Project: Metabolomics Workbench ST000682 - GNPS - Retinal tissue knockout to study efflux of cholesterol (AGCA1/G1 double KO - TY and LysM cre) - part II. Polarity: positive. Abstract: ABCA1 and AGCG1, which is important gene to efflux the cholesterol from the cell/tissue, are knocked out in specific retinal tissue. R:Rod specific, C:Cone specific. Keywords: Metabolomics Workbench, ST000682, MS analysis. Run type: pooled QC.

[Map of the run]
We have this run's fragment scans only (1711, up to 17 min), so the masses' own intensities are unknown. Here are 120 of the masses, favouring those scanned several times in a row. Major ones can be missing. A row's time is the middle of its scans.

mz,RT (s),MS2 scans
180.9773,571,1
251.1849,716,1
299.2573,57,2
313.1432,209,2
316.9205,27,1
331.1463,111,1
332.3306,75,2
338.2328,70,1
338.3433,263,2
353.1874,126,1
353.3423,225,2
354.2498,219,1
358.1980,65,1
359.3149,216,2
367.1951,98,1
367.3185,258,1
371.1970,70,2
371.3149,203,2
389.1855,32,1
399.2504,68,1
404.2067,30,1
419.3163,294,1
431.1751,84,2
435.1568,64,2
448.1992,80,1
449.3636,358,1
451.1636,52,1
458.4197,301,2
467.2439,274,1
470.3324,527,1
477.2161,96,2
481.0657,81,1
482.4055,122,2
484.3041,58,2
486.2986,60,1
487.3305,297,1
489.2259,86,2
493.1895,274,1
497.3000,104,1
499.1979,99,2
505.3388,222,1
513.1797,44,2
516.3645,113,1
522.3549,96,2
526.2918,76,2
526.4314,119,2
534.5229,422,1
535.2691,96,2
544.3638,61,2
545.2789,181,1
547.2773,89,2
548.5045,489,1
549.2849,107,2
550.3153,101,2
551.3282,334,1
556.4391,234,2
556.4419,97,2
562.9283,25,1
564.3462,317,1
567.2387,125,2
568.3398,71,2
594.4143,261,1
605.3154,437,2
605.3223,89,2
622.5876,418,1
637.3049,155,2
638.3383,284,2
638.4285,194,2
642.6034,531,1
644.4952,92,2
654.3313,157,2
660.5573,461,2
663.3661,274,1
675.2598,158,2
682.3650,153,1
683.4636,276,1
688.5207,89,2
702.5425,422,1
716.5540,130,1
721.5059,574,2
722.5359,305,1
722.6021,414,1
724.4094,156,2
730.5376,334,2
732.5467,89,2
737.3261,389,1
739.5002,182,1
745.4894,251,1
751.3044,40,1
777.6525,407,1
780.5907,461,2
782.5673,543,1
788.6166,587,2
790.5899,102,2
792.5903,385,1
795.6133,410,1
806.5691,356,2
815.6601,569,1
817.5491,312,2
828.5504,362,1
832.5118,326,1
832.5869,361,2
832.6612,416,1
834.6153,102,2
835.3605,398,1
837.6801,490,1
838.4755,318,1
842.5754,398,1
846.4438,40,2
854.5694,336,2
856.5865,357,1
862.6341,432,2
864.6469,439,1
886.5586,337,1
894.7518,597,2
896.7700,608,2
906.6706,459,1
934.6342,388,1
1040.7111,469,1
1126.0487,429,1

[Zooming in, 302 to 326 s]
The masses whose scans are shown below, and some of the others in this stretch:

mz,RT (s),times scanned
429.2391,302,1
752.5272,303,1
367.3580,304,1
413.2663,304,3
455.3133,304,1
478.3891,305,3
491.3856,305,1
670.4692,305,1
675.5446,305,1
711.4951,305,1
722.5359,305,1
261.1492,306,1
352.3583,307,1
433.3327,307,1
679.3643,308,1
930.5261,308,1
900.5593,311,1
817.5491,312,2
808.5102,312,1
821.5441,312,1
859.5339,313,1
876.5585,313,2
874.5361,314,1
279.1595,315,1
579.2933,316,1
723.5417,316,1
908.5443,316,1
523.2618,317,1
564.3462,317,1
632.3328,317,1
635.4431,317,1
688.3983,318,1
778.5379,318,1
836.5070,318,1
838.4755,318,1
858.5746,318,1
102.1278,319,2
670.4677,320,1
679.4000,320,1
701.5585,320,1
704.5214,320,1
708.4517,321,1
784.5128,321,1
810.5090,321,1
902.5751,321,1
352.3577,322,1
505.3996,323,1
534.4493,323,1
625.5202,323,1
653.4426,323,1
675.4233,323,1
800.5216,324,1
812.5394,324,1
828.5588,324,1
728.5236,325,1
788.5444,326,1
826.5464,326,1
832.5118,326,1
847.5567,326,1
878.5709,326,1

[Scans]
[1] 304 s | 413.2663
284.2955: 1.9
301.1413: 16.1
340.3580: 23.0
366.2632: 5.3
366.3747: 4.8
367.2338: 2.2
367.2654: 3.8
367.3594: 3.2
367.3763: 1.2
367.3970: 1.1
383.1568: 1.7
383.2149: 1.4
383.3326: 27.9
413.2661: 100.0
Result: Ion formula C24H38NaO4+; adduct and structure open. A better scan would help confirm this.

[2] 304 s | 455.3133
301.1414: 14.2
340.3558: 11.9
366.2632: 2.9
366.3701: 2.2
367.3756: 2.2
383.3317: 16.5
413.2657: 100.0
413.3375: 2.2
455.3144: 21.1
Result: Ion formula probably C27H44NaO4+. Confidence 0.61.
Fragment ions:
m/z 301.1414 C16H22NaO4+
m/z 413.2657 C24H38NaO4+ (loss of C3H6)
m/z 455.3144 C27H44NaO4+ (precursor)

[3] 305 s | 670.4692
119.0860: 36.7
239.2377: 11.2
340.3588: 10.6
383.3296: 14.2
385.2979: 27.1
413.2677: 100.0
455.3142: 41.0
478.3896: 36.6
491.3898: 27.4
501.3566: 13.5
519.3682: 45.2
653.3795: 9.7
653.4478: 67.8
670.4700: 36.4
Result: Ion formula probably C40H64NO7+. Confidence 0.51.
Fragment ions:
m/z 119.0860 C9H11+
m/z 239.2377 C16H31O+
m/z 340.3588 C22H46NO+
m/z 383.3296 C27H43O+
m/z 413.2677 C26H37O4+
m/z 455.3142 C29H43O4+
m/z 478.3896 C29H52NO4+
m/z 491.3898 C34H51O2+
m/z 501.3566 C31H49O5+
m/z 519.3682 C31H51O6+
m/z 670.4700 C40H64NO7+ (precursor)

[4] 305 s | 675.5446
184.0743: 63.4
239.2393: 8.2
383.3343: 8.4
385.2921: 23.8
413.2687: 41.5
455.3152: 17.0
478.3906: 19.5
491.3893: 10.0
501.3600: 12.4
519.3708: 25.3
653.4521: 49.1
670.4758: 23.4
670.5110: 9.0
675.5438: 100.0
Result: Level 3: SM 32:1;O2 | C37H75N2O6P | [M+H]+.
Fragment ions:
m/z 184.0743 C5H15NO4P+
m/z 491.3893 C27H56O5P+
m/z 675.5438 C37H76N2O6P+ (precursor)

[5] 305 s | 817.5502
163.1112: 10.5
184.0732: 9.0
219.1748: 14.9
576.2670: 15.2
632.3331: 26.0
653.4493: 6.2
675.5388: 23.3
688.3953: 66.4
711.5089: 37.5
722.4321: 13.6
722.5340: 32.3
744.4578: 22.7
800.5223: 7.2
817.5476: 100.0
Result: Ion formula probably C48H73N4O7+. A better scan would help confirm this. Confidence 0.65.
Fragment ions:
m/z 163.1112 C11H15O+
m/z 219.1748 C15H23O+
m/z 632.3331 C36H46N3O7+
m/z 688.3953 C40H54N3O7+
m/z 722.5340 C45H72NO6+ (loss of C3HN3O)
m/z 744.4578 C44H62N3O7+ (loss of C4H11N)
m/z 800.5223 C48H70N3O7+ (loss of NH3)
m/z 817.5476 C48H73N4O7+ (precursor)

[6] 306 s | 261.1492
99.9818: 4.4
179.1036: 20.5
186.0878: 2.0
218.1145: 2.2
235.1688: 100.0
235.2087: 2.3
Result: Ion formula C16H21O3+; adduct and structure open. A better scan would help confirm this. Much of the strong signal is not assigned to this ion.

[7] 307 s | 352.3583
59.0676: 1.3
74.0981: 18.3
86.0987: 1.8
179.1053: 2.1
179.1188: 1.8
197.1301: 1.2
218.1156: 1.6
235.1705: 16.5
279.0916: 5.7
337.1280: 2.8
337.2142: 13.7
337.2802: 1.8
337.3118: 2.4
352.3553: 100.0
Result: Ion formula probably C23H46NO+. A better scan would help confirm this.

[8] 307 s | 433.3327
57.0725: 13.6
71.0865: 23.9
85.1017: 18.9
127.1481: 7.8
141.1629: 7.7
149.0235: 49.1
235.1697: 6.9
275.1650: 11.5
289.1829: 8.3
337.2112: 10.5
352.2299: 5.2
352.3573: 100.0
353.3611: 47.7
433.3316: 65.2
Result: Ion formula C27H45O4+; adduct and structure open. Much of the strong signal is not assigned to this ion.

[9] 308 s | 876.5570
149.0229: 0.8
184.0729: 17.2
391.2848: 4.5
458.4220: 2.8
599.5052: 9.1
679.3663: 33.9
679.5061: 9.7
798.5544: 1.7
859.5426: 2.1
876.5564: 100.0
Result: Ion formula probably C45H83NO13P+. A better scan would help confirm this. Confidence 0.73.
Fragment ions:
m/z 184.0729 C5H15NO4P+
m/z 391.2848 C24H39O4+
m/z 458.4220 C27H56NO4+
m/z 599.5052 C39H67O4+
m/z 679.3663 C32H58NO12P+•
m/z 679.5061 C40H72O6P+
m/z 876.5564 C45H83NO13P+ (precursor)

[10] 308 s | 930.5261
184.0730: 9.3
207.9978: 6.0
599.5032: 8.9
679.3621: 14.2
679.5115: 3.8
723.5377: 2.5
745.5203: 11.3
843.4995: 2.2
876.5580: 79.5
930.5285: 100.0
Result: Ion formula probably C52H78NNaO10P+. This ion alone may not settle the call.

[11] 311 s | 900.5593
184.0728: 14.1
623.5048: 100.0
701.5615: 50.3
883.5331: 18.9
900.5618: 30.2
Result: Lipid: PI 38:6 (C47H79O13P, [M+NH4]+).
Fragment ions:
m/z 883.5331 C47H80O13P+ (loss of NH3)
m/z 900.5618 C47H83NO13P+ (precursor)

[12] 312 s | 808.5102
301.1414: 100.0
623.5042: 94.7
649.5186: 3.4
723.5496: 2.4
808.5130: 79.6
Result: Fragments are those of a phosphatidylserine. Mass fits PS 38:6, C44H74NO10P, as [M+H]+.
Fragment ions:
m/z 301.1414 C11H26O7P+
m/z 808.5130 C44H75NO10P+ (precursor)

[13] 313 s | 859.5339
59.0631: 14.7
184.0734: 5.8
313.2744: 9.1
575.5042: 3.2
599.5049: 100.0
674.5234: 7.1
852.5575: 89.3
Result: Ion C45H80O13P+, likely [M+H]+ of C45H79O13P; structure open.

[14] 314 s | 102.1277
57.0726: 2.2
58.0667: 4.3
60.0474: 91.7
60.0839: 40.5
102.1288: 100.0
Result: Ion formula probably C6H16N+.

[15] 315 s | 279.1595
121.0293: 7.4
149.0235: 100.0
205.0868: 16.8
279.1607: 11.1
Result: Tentatively Dibutyl phthalate, CCCCOC(=O)c1ccccc1C(=O)OCCCC or a related isomer (C16H22O4, [M+H]+). Confidence 0.52. Class: Benzene and substituted derivatives.
Fragment ions:
m/z 121.0293 C7H5O2+
m/z 149.0235 C8H5O3+
m/z 205.0868 C12H13O3+ (loss of C4H10O)
m/z 279.1607 C16H23O4+ (precursor)

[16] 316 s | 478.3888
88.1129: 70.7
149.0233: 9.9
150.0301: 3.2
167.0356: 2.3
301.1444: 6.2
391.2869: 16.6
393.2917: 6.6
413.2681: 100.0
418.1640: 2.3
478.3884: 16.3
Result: Ion formula probably C29H52NO4+. A better scan would help confirm this.

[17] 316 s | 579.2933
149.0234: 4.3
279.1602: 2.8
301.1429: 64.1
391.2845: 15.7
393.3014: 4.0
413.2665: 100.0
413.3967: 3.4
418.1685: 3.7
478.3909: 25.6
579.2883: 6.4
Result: Ion formula probably C32H44NaO8+. Confidence 0.89.
Fragment ions:
m/z 149.0234 C8H5O3+
m/z 579.2883 C32H44NaO8+ (precursor)

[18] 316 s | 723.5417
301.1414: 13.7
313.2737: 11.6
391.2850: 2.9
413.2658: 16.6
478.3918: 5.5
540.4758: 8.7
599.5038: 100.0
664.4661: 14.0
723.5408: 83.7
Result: Likely the lipid SM 34:2;O2 (C39H77N2O6P, [M+Na]+). Confidence 0.77.
Fragment ions:
m/z 664.4661 C36H68NNaO6P+ (loss of C3H9N)
m/z 723.5408 C39H77N2NaO6P+ (precursor)

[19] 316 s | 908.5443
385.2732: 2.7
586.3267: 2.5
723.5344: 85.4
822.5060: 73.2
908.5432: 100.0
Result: Lipid: PS 46:12 (C52H78NO10P, [M+H]+).
Fragment ions:
m/z 822.5060 C48H73NO8P+ (loss of C4H6O2)
m/z 908.5432 C52H79NO10P+ (precursor)

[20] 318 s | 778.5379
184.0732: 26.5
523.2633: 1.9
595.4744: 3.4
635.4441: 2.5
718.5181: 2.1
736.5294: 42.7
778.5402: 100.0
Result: [M+H]+ of PC 36:6, C44H76NO8P (rule-based lipid annotation). Sum composition; the individual chains are not resolved.
Fragment ions:
m/z 184.0732 C5H15NO4P+
m/z 635.4441 C37H64O6P+
m/z 718.5181 C42H73NO6P+ (loss of C2H4O2)
m/z 736.5294 C42H75NO7P+ (loss of C2H2O)
m/z 778.5402 C44H77NO8P+ (precursor)

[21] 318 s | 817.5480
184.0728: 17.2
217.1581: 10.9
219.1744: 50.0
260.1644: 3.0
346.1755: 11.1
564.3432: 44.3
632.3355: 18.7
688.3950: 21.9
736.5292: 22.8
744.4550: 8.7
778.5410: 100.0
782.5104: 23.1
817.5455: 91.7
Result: Ion formula probably C48H73N4O7+. A better scan would help confirm this. Confidence 0.72.
Fragment ions:
m/z 217.1581 C15H21O+
m/z 219.1744 C15H23O+
m/z 346.1755 C18H24N3O4+
m/z 564.3432 C33H46N3O5+
m/z 632.3355 C36H46N3O7+
m/z 688.3950 C40H54N3O7+
m/z 736.5292 C44H70N3O6+ (loss of C4H3NO)
m/z 744.4550 C44H62N3O7+ (loss of C4H11N)
m/z 778.5410 C46H72N3O7+ (loss of C2HN)
m/z 782.5104 C48H68N3O6+ (loss of H2O + NH3)
m/z 817.5455 C48H73N4O7+ (precursor)

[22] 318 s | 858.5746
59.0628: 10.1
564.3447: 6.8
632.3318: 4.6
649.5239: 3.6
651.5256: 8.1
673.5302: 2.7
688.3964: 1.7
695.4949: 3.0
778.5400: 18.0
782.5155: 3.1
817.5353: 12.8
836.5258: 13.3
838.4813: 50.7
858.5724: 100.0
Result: Ion formula probably C50H76N5O7+. This ion alone may not settle the call.

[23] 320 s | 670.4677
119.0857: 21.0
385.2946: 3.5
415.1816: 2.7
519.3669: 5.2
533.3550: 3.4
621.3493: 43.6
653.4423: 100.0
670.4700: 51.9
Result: Ion C40H64NO7+, likely [M+NH4]+ of C40H60O7; structure open. A better scan would help confirm this. Confidence 0.74.
Fragment ions:
m/z 119.0857 C9H11+
m/z 519.3669 C31H51O6+
m/z 653.4423 C40H61O7+ (loss of NH3)
m/z 670.4700 C40H64NO7+ (precursor)

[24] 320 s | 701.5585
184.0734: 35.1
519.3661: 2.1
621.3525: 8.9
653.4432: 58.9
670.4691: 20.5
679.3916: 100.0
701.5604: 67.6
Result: Elutes with scan 18, and the two masses fit one molecule, C39H77N2O6P, as [M+Na]+ there and [M+H]+ here. The ion is then C39H78N2O6P+.

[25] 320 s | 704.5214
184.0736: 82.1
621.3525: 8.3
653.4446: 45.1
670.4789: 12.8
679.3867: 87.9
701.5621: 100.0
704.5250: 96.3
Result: phosphatidylcholine; PC 30:1; C38H74NO8P; [M+H]+.
Fragment ions:
m/z 184.0736 C5H15NO4P+
m/z 670.4789 C37H69NO7P+
m/z 704.5250 C38H75NO8P+ (precursor)

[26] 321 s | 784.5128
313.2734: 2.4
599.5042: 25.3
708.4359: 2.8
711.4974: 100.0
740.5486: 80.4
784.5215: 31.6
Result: Ion formula C42H75NO10P+; adduct and structure open. Confidence 0.92. Class: Glycerophospholipids.
Fragment ions:
m/z 599.5042 C39H67O4+
m/z 711.4974 C40H72O8P+ (loss of C2H3NO2)
m/z 784.5215 C42H75NO10P+ (precursor)

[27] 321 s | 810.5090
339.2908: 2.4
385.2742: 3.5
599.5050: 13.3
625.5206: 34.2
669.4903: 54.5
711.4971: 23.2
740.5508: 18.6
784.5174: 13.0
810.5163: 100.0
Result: PE 42:11, C47H72NO8P, [M+H]+; phosphatidylethanolamine by its class-specific fragments.
Fragment ions:
m/z 339.2908 C21H39O3+
m/z 599.5050 C39H67O4+
m/z 625.5206 C41H69O4+
m/z 669.4903 C45H65O4+
m/z 711.4971 C47H67O5+
m/z 810.5163 C47H73NO8P+ (precursor)

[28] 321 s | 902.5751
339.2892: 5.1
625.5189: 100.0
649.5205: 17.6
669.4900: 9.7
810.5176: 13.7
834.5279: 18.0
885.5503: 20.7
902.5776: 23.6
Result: Fragments are those of a phosphatidylinositol. Mass fits PI 38:5, C47H81O13P, as [M+NH4]+.
Fragment ions:
m/z 339.2892 C21H39O3+
m/z 810.5176 C40H77NO13P+ (loss of C7H8)
m/z 834.5279 C46H77NO10P+
m/z 885.5503 C47H82O13P+ (loss of NH3)
m/z 902.5776 C47H85NO13P+ (precursor)

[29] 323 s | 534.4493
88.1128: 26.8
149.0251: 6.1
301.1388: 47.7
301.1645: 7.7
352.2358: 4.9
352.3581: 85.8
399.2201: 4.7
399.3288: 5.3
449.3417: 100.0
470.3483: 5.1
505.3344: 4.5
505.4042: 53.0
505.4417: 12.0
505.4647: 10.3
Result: Ion formula probably C33H60NO4+. A better scan would help confirm this. Much of the strong signal is not assigned to this ion.

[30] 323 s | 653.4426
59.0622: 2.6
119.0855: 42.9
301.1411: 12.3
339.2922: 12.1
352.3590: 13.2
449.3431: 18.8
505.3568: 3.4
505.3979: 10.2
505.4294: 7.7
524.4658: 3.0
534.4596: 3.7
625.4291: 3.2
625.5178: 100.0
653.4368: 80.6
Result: Comes out with scan 23, and together they fit one molecule, C40H60O7, as [M+NH4]+ there and [M+H]+ here. So this ion is probably C40H61O7+.

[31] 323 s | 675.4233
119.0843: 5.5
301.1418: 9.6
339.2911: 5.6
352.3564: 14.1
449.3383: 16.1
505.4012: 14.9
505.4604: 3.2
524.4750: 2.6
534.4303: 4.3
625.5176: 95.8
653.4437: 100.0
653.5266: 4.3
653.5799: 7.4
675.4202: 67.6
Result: Appears at about the same time as scan 23, and the two masses fit one molecule, C40H60O7, as [M+NH4]+ there and [M+Na]+ here. That would make the ion C40H60NaO7+.

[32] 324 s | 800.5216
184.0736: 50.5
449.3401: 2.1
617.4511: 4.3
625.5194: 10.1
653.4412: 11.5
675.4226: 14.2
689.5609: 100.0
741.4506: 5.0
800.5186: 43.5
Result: Ion formula probably C44H76NNaO8P+. This ion alone may not settle the call.

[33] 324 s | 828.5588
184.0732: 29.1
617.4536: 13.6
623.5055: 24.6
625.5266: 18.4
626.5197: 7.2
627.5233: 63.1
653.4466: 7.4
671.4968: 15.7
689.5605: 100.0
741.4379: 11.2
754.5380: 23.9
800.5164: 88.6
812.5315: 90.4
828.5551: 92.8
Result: Ion formula probably C48H79NO8P+. A better scan would help confirm this.

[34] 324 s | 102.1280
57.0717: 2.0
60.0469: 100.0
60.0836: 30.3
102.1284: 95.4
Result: Ion formula probably C6H16N+. Much of the strong signal is not assigned to this ion.

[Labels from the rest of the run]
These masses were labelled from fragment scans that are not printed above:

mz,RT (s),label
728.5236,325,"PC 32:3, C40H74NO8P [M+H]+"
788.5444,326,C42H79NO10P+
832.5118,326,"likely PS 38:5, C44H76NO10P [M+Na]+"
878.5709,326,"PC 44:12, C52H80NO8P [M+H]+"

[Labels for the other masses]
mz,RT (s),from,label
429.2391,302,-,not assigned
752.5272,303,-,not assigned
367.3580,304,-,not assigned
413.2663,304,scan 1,probably C24H38NaO4+
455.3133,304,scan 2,tentatively C27H44NaO4+
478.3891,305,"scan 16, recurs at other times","tentatively C29H52NO4+ (perhaps background, or a peak's tail)"
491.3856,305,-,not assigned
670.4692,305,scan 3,tentatively C40H64NO7+
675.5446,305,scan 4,"SM 32:1;O2, C37H75N2O6P [M+H]+"
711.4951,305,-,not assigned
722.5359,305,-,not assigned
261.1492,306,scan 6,probably C16H21O3+ (the spectrum may be mixed)
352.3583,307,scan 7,tentatively C23H46NO+
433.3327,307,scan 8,probably C27H45O4+ (the spectrum may be mixed)
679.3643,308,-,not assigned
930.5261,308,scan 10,tentatively C52H78NNaO10P+
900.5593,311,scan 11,"PI 38:6, C47H79O13P [M+NH4]+"
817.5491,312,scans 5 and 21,tentatively C48H73N4O7+
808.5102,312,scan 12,"PS 38:6, C44H74NO10P [M+H]+"
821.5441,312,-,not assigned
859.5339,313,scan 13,probably C45H79O13P [M+H]+
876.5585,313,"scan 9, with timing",probably [M+NH4]+ of the molecule that gives 859.5339 (C45H79O13P)
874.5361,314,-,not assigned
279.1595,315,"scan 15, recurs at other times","tentatively Dibutyl phthalate or an isomer, C16H22O4 [M+H]+, usually a lab contaminant (perhaps background, or a peak's tail)"
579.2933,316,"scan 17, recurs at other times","tentatively C32H44NaO8+ (perhaps background, or a peak's tail)"
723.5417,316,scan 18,"likely SM 34:2;O2, C39H77N2O6P [M+Na]+"
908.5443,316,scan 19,"PS 46:12, C52H78NO10P [M+H]+"
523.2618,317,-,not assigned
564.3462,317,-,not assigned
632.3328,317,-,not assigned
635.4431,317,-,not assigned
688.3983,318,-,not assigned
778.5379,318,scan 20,"PC 36:6, C44H76NO8P [M+H]+"
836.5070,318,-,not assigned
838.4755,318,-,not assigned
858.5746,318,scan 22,tentatively C50H76N5O7+
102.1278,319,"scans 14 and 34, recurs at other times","tentatively C6H16N+ (perhaps background, or a peak's tail)"
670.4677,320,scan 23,probably C40H60O7 [M+NH4]+
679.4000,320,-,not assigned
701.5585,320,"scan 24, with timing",probably [M+H]+ of the molecule that gives 723.5417 (likely SM 34:2;O2)
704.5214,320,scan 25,"PC 30:1, C38H74NO8P [M+H]+"
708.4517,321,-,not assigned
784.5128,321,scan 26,C42H75NO10P+
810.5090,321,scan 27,"PE 42:11, C47H72NO8P [M+H]+"
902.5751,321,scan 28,"PI 38:5, C47H81O13P [M+NH4]+"
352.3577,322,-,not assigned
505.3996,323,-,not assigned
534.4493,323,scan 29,tentatively C33H60NO4+ (the spectrum may be mixed)
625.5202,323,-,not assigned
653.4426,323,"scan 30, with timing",probably [M+H]+ of the molecule that gives 670.4677 (C40H60O7)
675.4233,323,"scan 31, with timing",probably [M+Na]+ of the molecule that gives 670.4677 (C40H60O7)
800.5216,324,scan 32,tentatively C44H76NNaO8P+
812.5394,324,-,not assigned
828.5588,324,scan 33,tentatively C48H79NO8P+
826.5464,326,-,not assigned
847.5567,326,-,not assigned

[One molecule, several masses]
- At 313 s, 2 masses probably come from one molecule, C45H79O13P: 859.5339 [M+H]+ and 876.5585 [M+NH4]+.
- At 316 s, 2 masses probably come from one molecule, likely SM 34:2;O2 (C39H77N2O6P): 723.5417 [M+Na]+ and 701.5585 [M+H]+.
- At 320 s, 3 masses probably come from one molecule, C40H60O7: 670.4677 [M+NH4]+, 653.4426 [M+H]+ and 675.4233 [M+Na]+.